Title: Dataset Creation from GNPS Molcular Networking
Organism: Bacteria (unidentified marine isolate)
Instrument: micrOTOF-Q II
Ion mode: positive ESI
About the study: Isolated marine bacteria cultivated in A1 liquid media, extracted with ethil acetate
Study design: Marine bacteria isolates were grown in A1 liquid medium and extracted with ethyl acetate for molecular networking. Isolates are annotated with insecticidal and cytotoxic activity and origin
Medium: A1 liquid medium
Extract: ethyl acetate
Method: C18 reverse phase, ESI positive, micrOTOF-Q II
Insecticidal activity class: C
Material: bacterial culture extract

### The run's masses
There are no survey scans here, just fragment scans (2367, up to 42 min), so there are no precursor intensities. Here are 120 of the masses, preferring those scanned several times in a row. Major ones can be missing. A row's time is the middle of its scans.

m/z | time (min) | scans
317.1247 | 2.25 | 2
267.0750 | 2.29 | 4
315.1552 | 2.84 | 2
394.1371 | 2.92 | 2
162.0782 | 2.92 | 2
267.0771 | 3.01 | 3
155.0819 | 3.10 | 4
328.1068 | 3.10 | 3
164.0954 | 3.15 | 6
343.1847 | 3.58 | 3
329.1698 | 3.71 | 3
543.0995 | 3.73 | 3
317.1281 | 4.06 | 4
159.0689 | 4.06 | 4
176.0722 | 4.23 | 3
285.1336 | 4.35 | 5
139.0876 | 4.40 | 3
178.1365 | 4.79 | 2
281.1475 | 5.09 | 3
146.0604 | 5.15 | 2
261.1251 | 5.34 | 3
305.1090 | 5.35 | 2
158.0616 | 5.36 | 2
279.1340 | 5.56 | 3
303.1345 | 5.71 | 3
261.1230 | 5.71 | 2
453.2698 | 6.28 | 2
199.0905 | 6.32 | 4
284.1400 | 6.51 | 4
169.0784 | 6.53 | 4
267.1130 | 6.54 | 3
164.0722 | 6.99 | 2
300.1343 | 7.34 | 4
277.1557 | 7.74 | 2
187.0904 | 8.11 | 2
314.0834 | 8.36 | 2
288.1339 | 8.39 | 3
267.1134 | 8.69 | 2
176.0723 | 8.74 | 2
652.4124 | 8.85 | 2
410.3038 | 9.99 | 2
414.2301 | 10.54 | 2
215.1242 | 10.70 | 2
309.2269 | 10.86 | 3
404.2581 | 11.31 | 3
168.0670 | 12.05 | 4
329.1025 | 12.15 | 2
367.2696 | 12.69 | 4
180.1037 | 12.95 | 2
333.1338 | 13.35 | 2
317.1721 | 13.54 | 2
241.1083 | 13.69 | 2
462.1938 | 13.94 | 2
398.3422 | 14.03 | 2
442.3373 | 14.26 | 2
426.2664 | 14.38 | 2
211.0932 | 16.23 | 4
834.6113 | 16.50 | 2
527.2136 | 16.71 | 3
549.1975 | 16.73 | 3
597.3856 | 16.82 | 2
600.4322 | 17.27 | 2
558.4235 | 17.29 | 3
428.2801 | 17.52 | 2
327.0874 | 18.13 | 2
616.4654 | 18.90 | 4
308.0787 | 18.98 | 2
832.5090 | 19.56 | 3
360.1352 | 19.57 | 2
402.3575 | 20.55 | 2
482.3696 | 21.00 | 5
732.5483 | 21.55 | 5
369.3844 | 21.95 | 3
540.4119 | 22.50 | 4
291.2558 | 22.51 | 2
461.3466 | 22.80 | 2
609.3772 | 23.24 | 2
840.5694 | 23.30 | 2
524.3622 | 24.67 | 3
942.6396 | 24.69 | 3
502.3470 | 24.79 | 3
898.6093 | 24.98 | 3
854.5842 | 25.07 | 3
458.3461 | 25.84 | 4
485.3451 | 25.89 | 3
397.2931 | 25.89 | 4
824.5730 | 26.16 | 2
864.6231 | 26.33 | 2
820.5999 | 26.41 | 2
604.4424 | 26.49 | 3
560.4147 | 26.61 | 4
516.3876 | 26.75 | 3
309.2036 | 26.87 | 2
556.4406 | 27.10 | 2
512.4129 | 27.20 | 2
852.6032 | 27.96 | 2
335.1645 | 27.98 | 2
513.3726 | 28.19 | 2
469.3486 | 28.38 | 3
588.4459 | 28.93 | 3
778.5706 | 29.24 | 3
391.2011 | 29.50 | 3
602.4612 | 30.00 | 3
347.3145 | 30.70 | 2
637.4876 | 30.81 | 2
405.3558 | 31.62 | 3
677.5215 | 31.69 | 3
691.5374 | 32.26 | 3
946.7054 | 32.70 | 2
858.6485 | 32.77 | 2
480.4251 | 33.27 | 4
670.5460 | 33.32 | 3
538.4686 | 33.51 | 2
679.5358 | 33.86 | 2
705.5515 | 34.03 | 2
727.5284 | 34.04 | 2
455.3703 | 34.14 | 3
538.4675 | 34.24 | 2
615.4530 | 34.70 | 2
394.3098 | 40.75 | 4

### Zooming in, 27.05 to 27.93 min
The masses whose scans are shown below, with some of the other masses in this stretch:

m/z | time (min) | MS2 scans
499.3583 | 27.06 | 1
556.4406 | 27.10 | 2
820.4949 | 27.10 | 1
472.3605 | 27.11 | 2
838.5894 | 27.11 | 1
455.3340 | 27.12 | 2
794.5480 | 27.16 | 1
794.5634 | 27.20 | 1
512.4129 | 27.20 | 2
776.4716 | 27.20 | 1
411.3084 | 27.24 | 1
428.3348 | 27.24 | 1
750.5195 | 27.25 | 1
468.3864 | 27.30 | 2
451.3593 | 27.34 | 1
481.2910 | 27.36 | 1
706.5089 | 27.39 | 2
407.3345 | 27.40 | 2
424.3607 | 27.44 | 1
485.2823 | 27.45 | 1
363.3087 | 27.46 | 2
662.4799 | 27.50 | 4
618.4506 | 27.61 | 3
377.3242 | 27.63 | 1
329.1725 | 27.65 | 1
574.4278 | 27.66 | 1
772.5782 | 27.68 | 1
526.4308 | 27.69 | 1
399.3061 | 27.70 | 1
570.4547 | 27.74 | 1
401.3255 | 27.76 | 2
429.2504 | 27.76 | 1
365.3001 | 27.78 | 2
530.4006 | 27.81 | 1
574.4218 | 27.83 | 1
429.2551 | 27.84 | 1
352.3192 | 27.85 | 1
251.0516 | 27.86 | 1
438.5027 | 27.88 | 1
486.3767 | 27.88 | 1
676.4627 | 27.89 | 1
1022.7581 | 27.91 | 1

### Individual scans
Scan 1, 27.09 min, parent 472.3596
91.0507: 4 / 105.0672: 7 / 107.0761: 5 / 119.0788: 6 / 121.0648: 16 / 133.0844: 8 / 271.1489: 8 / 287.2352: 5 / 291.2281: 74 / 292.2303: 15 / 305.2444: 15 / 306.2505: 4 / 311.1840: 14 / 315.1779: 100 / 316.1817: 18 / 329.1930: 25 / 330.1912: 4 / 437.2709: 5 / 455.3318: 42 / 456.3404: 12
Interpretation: Ion C26H50NO6+, likely [M+NH4]+ of C26H46O6; structure open.
Annotated peaks:
  121.0648 C8H9O+
  315.1779 C16H27O6+
  329.1930 C17H29O6+
  330.1912 C16H28NO6+
  455.3318 C26H47O6+ (loss of NH3)

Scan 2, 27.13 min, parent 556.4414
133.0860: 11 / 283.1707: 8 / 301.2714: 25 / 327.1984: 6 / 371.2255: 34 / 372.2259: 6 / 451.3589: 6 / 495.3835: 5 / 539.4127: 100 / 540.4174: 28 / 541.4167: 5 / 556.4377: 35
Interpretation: Tentatively Octaethylene glycol monododecyl ether, CCCCCCCCCCCCOCCOCCOCCOCCOCCOCCOCCOCCO or a related isomer (C28H58O9, [M+NH4]+). Likely class: Organooxygen compounds.
Annotated peaks:
  133.0860 C6H13O3+
  301.2714 C18H37O3+
  327.1984 C14H31O8+
  371.2255 C16H35O9+
  451.3589 C24H51O7+
  495.3835 C26H55O8+ (loss of C2H7NO)
  539.4127 C28H59O9+ (loss of NH3)
  556.4377 C28H62NO9+ (precursor)

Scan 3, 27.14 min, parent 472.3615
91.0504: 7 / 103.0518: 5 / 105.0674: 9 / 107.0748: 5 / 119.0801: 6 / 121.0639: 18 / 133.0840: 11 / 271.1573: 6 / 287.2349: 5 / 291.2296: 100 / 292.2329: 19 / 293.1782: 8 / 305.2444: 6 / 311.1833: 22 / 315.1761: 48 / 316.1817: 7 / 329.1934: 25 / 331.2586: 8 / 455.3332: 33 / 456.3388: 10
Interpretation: Ion C26H50NO6+, likely [M+NH4]+ of C26H46O6; structure open. Some main peaks are unassigned, so the spectrum may be mixed.

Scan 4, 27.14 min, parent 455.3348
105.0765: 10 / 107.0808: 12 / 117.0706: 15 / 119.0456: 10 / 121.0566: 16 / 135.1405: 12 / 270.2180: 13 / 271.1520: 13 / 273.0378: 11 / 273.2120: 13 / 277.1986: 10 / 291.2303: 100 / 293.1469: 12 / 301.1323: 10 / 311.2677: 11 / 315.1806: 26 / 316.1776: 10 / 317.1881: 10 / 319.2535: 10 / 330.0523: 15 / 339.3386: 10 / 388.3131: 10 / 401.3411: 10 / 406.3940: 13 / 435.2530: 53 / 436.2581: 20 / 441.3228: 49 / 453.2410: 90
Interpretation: Appears at about the same time as scan 1, and together they fit one molecule, C26H46O6, as [M+NH4]+ there and [M+H]+ here. That would make the ion C26H47O6+.

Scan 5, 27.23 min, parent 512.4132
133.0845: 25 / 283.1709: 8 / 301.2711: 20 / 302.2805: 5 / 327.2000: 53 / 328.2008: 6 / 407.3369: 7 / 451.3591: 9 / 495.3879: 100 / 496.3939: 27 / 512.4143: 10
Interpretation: Tentatively Dodecylheptaglycol, CCCCCCCCCCCCOCCOCCOCCOCCOCCOCCOCCO or a related isomer (C26H54O8, [M+NH4]+). Likely class: Organooxygen compounds.
Annotated peaks:
  133.0845 C6H13O3+
  283.1709 C12H27O7+
  327.2000 C14H31O8+
  407.3369 C22H47O6+
  451.3591 C24H51O7+ (loss of C2H7NO)
  495.3879 C26H55O8+ (loss of NH3)
  512.4143 C26H58NO8+ (precursor)

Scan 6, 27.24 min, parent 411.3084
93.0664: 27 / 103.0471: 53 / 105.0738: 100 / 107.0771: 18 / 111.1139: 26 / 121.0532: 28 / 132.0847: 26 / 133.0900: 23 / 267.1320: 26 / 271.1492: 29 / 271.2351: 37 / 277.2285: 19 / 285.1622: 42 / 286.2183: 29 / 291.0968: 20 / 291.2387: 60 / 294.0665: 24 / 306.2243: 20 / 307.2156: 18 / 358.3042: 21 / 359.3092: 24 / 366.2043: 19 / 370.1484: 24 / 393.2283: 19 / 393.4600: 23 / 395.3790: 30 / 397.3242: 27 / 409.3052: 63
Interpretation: Ion formula probably C24H43O5+. Another ion of the same compound would help confirm this. Some main peaks are unassigned, so the spectrum may be mixed.

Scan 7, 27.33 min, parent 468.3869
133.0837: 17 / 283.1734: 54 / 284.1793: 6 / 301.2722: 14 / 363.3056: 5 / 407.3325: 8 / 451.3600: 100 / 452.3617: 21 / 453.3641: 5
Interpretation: Tentatively Hexaethylene glycol monododecyl ether, CCCCCCCCCCCCOCCOCCOCCOCCOCCOCCO or a related isomer (C24H50O7, [M+NH4]+). Likely class: Organooxygen compounds.
Annotated peaks:
  283.1734 C12H27O7+
  363.3056 C20H43O5+
  407.3325 C22H47O6+ (loss of C2H7NO)
  451.3600 C24H51O7+ (loss of NH3)

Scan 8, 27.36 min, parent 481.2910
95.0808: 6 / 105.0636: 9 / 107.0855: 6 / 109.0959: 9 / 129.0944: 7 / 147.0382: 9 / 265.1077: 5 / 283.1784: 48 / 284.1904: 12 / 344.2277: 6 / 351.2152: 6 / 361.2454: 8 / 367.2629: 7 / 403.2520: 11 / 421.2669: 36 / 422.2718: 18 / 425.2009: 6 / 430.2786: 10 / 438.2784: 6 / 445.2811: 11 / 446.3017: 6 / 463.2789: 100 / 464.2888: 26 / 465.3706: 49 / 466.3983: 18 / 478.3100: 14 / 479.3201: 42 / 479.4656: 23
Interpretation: Precursor loses H2O to 463.2789, C2H4O2 to 421.2669. Low-mass fragments fit 107.0855 C8H11+, 105.0636 C3H9N2O2+. Formula: undetermined. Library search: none.

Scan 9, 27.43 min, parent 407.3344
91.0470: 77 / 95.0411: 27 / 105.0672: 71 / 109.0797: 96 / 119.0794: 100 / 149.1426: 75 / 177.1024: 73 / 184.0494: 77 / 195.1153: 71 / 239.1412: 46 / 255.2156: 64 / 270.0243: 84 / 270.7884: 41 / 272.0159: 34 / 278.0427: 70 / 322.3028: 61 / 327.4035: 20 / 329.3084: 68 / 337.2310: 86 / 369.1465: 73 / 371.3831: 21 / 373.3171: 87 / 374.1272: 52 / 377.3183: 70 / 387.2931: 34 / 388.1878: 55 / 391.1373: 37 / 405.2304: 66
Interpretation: Ion formula probably C22H47O6+. Another ion of the same compound would help confirm this. Some main peaks are unassigned, so the spectrum may be mixed.

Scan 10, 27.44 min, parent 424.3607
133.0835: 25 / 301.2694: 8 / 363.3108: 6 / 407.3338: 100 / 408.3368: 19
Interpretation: Tentatively Laureth-5, CCCCCCCCCCCCOCCOCCOCCOCCOCCO or a related isomer (C22H46O6, [M+NH4]+). Likely class: Organooxygen compounds.
Annotated peaks:
  363.3108 C20H43O5+ (loss of C2H7NO)
  407.3338 C22H47O6+ (loss of NH3)

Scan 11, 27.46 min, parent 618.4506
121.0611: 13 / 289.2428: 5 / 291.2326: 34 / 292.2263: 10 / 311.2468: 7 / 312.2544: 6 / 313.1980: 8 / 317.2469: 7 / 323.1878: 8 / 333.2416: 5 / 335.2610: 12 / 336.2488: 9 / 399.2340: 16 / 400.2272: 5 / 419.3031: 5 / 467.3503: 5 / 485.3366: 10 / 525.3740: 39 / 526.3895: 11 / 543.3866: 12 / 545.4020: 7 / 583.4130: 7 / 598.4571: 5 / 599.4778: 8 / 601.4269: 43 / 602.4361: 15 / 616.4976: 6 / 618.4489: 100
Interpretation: Ion formula probably C33H64NO9+. A better scan would help confirm this.
Annotated peaks:
  291.2326 C19H31O2+
  292.2263 C18H30NO2+
  312.2544 C18H34NO3+
  313.1980 C17H29O5+
  317.2469 C21H33O2+
  333.2416 C21H33O3+
  419.3031 C22H43O7+
  467.3503 C24H51O8+
  525.3740 C30H53O7+
  526.3895 C26H56NO9+ (loss of C7H8)
  543.3866 C30H55O8+ (loss of C3H9NO)
  545.4020 C30H57O8+ (loss of C3H7NO)
  583.4130 C33H59O8+ (loss of H2O + NH3)
  601.4269 C33H61O9+ (loss of NH3)
  618.4489 C33H64NO9+ (precursor)

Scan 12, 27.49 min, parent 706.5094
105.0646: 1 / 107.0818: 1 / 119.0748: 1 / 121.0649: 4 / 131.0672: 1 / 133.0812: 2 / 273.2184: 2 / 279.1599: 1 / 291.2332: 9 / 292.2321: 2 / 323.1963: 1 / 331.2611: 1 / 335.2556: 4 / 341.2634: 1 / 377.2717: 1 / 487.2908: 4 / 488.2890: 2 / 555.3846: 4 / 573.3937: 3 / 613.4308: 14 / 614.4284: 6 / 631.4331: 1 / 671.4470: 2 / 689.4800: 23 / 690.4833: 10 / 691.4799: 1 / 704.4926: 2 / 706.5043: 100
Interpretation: Ion formula probably C37H72NO11+.
Annotated peaks:
  121.0649 C8H9O+
  273.2184 C19H29O+
  279.1599 C16H23O4+
  291.2332 C19H31O2+
  323.1963 C22H27O2+
  331.2611 C22H35O2+
  335.2556 C21H35O3+
  341.2634 C20H37O4+
  573.3937 C31H57O9+
  613.4308 C34H61O9+
  631.4331 C34H63O10+ (loss of C3H9NO)
  689.4800 C37H69O11+ (loss of NH3)
  706.5043 C37H72NO11+ (precursor)

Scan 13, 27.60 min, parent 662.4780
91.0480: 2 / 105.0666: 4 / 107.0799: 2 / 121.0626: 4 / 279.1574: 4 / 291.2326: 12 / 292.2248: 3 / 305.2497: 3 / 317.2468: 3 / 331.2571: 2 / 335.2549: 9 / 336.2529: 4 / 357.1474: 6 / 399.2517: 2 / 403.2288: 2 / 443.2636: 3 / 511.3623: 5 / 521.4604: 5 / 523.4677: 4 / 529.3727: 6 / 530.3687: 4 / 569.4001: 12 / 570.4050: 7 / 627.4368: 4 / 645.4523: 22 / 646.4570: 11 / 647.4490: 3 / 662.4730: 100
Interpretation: Ion formula probably C35H68NO10+.
Annotated peaks:
  121.0626 C8H9O+
  279.1574 C16H23O4+
  291.2326 C19H31O2+
  292.2248 C18H30NO2+
  305.2497 C20H33O2+
  317.2468 C21H33O2+
  335.2549 C21H35O3+
  336.2529 C20H34NO3+
  403.2288 C20H35O8+
  523.4677 C33H63O4+
  529.3727 C29H53O8+
  530.3687 C28H52NO8+
  569.4001 C32H57O8+
  627.4368 C35H63O9+ (loss of H2O + NH3)
  645.4523 C35H65O10+ (loss of NH3)
  646.4570 C34H64NO10+ (loss of CH4)
  662.4730 C35H68NO10+ (precursor)

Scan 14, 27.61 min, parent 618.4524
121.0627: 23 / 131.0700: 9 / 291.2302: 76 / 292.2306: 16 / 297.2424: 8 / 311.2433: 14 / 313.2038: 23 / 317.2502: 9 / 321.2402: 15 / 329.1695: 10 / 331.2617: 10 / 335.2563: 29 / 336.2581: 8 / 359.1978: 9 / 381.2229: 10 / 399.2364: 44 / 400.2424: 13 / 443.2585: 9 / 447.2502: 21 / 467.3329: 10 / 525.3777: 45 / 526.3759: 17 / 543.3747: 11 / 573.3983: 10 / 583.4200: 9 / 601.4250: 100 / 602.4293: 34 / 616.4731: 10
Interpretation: Ion formula probably C33H64NO9+.
Annotated peaks:
  121.0627 C8H9O+
  131.0700 C6H11O3+
  291.2302 C19H31O2+
  297.2424 C18H33O3+
  321.2402 C20H33O3+
  329.1695 C20H25O4+
  331.2617 C22H35O2+
  335.2563 C21H35O3+
  525.3777 C30H53O7+
  573.3983 C31H57O9+ (loss of C2H7N)
  583.4200 C33H59O8+ (loss of H2O + NH3)
  601.4250 C33H61O9+ (loss of NH3)

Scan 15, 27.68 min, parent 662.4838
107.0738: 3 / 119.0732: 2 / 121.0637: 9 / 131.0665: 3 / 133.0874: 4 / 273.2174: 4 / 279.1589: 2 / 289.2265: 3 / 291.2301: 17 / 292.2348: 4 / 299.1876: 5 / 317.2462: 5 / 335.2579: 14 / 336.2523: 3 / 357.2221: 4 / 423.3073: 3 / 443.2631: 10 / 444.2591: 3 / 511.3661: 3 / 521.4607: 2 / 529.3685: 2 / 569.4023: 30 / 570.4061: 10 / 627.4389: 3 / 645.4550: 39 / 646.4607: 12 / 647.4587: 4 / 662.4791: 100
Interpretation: Ion C35H68NO10+, likely [M+NH4]+ of C35H64O10; structure open.
Annotated peaks:
  121.0637 C8H9O+
  273.2174 C19H29O+
  279.1589 C16H23O4+
  291.2301 C19H31O2+
  317.2462 C21H33O2+
  335.2579 C21H35O3+
  336.2523 C20H34NO3+
  529.3685 C29H53O8+
  569.4023 C32H57O8+
  627.4389 C35H63O9+ (loss of H2O + NH3)
  645.4550 C35H65O10+ (loss of NH3)
  662.4791 C35H68NO10+ (precursor)

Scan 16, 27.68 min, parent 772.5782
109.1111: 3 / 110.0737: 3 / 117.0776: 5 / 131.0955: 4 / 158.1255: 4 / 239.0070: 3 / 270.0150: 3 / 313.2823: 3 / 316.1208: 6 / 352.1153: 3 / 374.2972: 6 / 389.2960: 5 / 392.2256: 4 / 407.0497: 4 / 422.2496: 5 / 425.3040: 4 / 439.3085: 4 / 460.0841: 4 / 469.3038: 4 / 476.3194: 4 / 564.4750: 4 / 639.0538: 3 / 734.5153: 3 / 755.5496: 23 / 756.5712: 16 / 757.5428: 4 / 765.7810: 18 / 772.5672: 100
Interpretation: Precursor loses NH3 to 755.5496. Formula: undetermined. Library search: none.

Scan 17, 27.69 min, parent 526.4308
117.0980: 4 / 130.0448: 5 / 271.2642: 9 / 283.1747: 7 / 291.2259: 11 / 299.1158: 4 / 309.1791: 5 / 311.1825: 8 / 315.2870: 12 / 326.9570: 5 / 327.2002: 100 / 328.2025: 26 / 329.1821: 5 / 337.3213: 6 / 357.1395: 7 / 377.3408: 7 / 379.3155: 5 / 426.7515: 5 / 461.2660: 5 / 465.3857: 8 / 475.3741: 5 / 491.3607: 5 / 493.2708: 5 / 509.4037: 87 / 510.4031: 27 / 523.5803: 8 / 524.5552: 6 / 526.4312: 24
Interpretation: Ion formula probably C27H60NO8+. Likely class: Organooxygen compounds. A better scan would help confirm this.
Annotated peaks:
  271.2642 C17H35O2+
  283.1747 C12H27O7+
  327.2002 C14H31O8+
  377.3408 C25H45O2+
  379.3155 C24H43O3+
  509.4037 C27H57O8+ (loss of NH3)
  510.4031 C26H56NO8+ (loss of CH4)
  526.4312 C27H60NO8+ (precursor)

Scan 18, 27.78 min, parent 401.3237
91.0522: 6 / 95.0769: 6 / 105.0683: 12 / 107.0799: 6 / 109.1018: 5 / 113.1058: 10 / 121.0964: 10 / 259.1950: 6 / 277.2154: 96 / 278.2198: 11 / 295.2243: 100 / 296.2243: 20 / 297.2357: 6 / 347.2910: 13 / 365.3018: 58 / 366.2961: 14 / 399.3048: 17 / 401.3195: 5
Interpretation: Precursor loses 2 H2O to 365.3018, 3 H2O to 347.2910. Low-mass fragments fit 113.1058 C6H13N2+. Formula: undetermined. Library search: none.

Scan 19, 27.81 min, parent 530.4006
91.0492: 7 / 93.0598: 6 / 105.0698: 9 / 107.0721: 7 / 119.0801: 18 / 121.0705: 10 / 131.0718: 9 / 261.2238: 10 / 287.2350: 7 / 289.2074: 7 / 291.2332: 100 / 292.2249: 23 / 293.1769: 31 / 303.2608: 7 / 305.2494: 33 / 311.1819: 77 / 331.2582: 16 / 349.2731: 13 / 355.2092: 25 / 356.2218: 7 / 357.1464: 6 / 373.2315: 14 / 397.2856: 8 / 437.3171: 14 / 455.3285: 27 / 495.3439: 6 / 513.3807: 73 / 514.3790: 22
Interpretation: Ion formula probably C29H56NO7+.

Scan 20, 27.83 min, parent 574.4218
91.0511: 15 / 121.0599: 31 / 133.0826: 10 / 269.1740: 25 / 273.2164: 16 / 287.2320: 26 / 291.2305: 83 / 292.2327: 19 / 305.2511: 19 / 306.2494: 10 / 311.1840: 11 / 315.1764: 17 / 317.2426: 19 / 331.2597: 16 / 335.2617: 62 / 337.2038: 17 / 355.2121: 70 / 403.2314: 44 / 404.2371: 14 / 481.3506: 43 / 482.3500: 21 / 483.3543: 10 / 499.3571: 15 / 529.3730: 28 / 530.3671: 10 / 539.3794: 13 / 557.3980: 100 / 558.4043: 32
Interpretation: Precursor loses H2O + NH3 to 539.3794. Formula candidates: C33H56N3O5+, score 0.47. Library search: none.

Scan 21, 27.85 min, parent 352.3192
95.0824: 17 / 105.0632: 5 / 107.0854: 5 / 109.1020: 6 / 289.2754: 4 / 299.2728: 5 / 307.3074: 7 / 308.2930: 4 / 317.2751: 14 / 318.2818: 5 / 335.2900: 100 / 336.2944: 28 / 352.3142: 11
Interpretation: Ion formula probably C22H42NO2+. A better scan would help confirm this.
Annotated peaks:
  107.0854 C8H11+
  109.1020 C8H13+
  299.2728 C22H35+ (loss of 2 H2O + NH3)
  308.2930 C20H38NO+ (loss of C2H4O)
  335.2900 C22H39O2+ (loss of NH3)

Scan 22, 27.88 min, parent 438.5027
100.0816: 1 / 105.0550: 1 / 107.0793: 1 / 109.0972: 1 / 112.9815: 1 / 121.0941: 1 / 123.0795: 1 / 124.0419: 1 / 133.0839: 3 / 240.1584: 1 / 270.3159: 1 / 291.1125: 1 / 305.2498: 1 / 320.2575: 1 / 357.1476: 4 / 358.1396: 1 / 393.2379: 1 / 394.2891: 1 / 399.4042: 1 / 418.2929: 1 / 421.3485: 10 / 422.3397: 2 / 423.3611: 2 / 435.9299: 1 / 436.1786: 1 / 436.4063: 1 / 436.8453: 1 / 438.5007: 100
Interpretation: Low-mass fragments fit 107.0793 C3H11N2O2+. Formula: undetermined. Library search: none.

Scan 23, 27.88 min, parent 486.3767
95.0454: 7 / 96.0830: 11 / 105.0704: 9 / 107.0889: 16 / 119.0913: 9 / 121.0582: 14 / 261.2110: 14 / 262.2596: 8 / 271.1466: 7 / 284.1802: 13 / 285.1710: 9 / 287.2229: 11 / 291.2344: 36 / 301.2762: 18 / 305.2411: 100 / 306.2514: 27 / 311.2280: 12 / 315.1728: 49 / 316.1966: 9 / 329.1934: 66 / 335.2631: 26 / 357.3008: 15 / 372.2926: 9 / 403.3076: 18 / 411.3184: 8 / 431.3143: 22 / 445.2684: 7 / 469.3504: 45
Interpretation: Precursor loses NH3 to 469.3504. Formula: undetermined. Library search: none.

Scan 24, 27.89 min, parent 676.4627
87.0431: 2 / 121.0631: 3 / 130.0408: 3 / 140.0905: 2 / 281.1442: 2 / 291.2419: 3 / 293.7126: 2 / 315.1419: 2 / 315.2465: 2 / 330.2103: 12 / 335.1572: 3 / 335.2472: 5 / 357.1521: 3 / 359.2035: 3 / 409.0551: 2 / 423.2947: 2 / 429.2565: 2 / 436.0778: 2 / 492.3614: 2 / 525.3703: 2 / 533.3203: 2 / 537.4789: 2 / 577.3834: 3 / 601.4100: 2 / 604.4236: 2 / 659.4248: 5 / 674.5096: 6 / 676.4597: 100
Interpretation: Low-mass fragments fit 140.0905 C5H10N5+, 87.0431 C4H7O2+. Formula: undetermined. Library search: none.

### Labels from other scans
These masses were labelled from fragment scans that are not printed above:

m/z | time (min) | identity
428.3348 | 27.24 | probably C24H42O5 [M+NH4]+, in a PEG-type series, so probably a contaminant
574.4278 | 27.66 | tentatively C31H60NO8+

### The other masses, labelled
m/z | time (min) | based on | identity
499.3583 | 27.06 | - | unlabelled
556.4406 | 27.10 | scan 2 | tentatively Octaethylene glycol monododecyl ether or an isomer, C28H58O9 [M+NH4]+, usually a lab contaminant
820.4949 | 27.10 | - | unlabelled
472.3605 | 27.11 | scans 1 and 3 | probably C26H46O6 [M+NH4]+, in a PEG-type series, so probably a contaminant
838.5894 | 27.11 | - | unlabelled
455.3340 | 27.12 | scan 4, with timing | probably [M+H]+ of the molecule that gives 472.3605 (C26H46O6), in a PEG-type series, so probably a contaminant
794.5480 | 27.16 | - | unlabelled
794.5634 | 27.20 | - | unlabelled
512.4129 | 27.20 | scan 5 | tentatively Dodecylheptaglycol or an isomer, C26H54O8 [M+NH4]+, usually a lab contaminant
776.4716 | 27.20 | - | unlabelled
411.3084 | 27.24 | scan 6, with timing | probably [M+H]+ of the molecule that gives 428.3348 (C24H42O5), in a PEG-type series, so probably a contaminant
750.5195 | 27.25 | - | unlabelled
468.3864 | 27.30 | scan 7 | tentatively Hexaethylene glycol monododecyl ether or an isomer, C24H50O7 [M+NH4]+, usually a lab contaminant
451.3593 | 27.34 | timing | probably [M+H]+ of the molecule that gives 468.3864 (tentatively Hexaethylene glycol monododecyl ether or an isomer), usually a lab contaminant
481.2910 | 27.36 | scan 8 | unlabelled
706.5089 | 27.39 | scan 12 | tentatively C37H72NO11+
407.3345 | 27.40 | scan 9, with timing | probably [M+H]+ of the molecule that gives 424.3607 (tentatively Laureth-5 or an isomer), usually a lab contaminant
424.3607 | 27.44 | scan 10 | tentatively Laureth-5 or an isomer, C22H46O6 [M+NH4]+, usually a lab contaminant
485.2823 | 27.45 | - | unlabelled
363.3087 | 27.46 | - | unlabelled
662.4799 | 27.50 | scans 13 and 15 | probably C35H64O10 [M+NH4]+
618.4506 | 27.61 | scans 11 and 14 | tentatively C33H64NO9+
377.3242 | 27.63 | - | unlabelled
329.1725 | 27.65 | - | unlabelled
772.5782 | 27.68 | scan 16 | unlabelled
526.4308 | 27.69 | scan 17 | tentatively C27H60NO8+, in a PEG-type series, so probably a contaminant
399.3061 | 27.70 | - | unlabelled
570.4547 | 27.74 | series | probably a PEG-type polymer or detergent, in a series with steps of C2H4O
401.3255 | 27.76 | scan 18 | unlabelled
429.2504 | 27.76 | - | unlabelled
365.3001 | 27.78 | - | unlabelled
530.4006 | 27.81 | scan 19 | tentatively C29H56NO7+
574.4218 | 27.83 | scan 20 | unlabelled
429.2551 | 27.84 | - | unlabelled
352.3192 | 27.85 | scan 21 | tentatively C22H42NO2+
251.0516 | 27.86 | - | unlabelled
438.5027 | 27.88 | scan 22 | unlabelled
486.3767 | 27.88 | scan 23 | unlabelled
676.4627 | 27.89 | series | probably a PEG-type polymer or detergent, in a series with steps of C2H4O
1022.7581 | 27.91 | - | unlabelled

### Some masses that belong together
- At 27.11 min, 2 masses probably come from one molecule, C26H46O6, in a PEG-type series, so probably a contaminant: 472.3605 [M+NH4]+ and 455.3340 [M+H]+.
- At 27.24 min, 2 masses probably come from one molecule, C24H42O5, in a PEG-type series, so probably a contaminant: 428.3348 [M+NH4]+ and 411.3084 [M+H]+.
- At 27.30 min, 2 masses probably come from one molecule, tentatively Hexaethylene glycol monododecyl ether or an isomer (C24H50O7), usually a lab contaminant: 468.3864 [M+NH4]+ and 451.3593 [M+H]+.
- At 27.44 min, 2 masses probably come from one molecule, tentatively Laureth-5 or an isomer (C22H46O6), usually a lab contaminant: 424.3607 [M+NH4]+ and 407.3345 [M+H]+.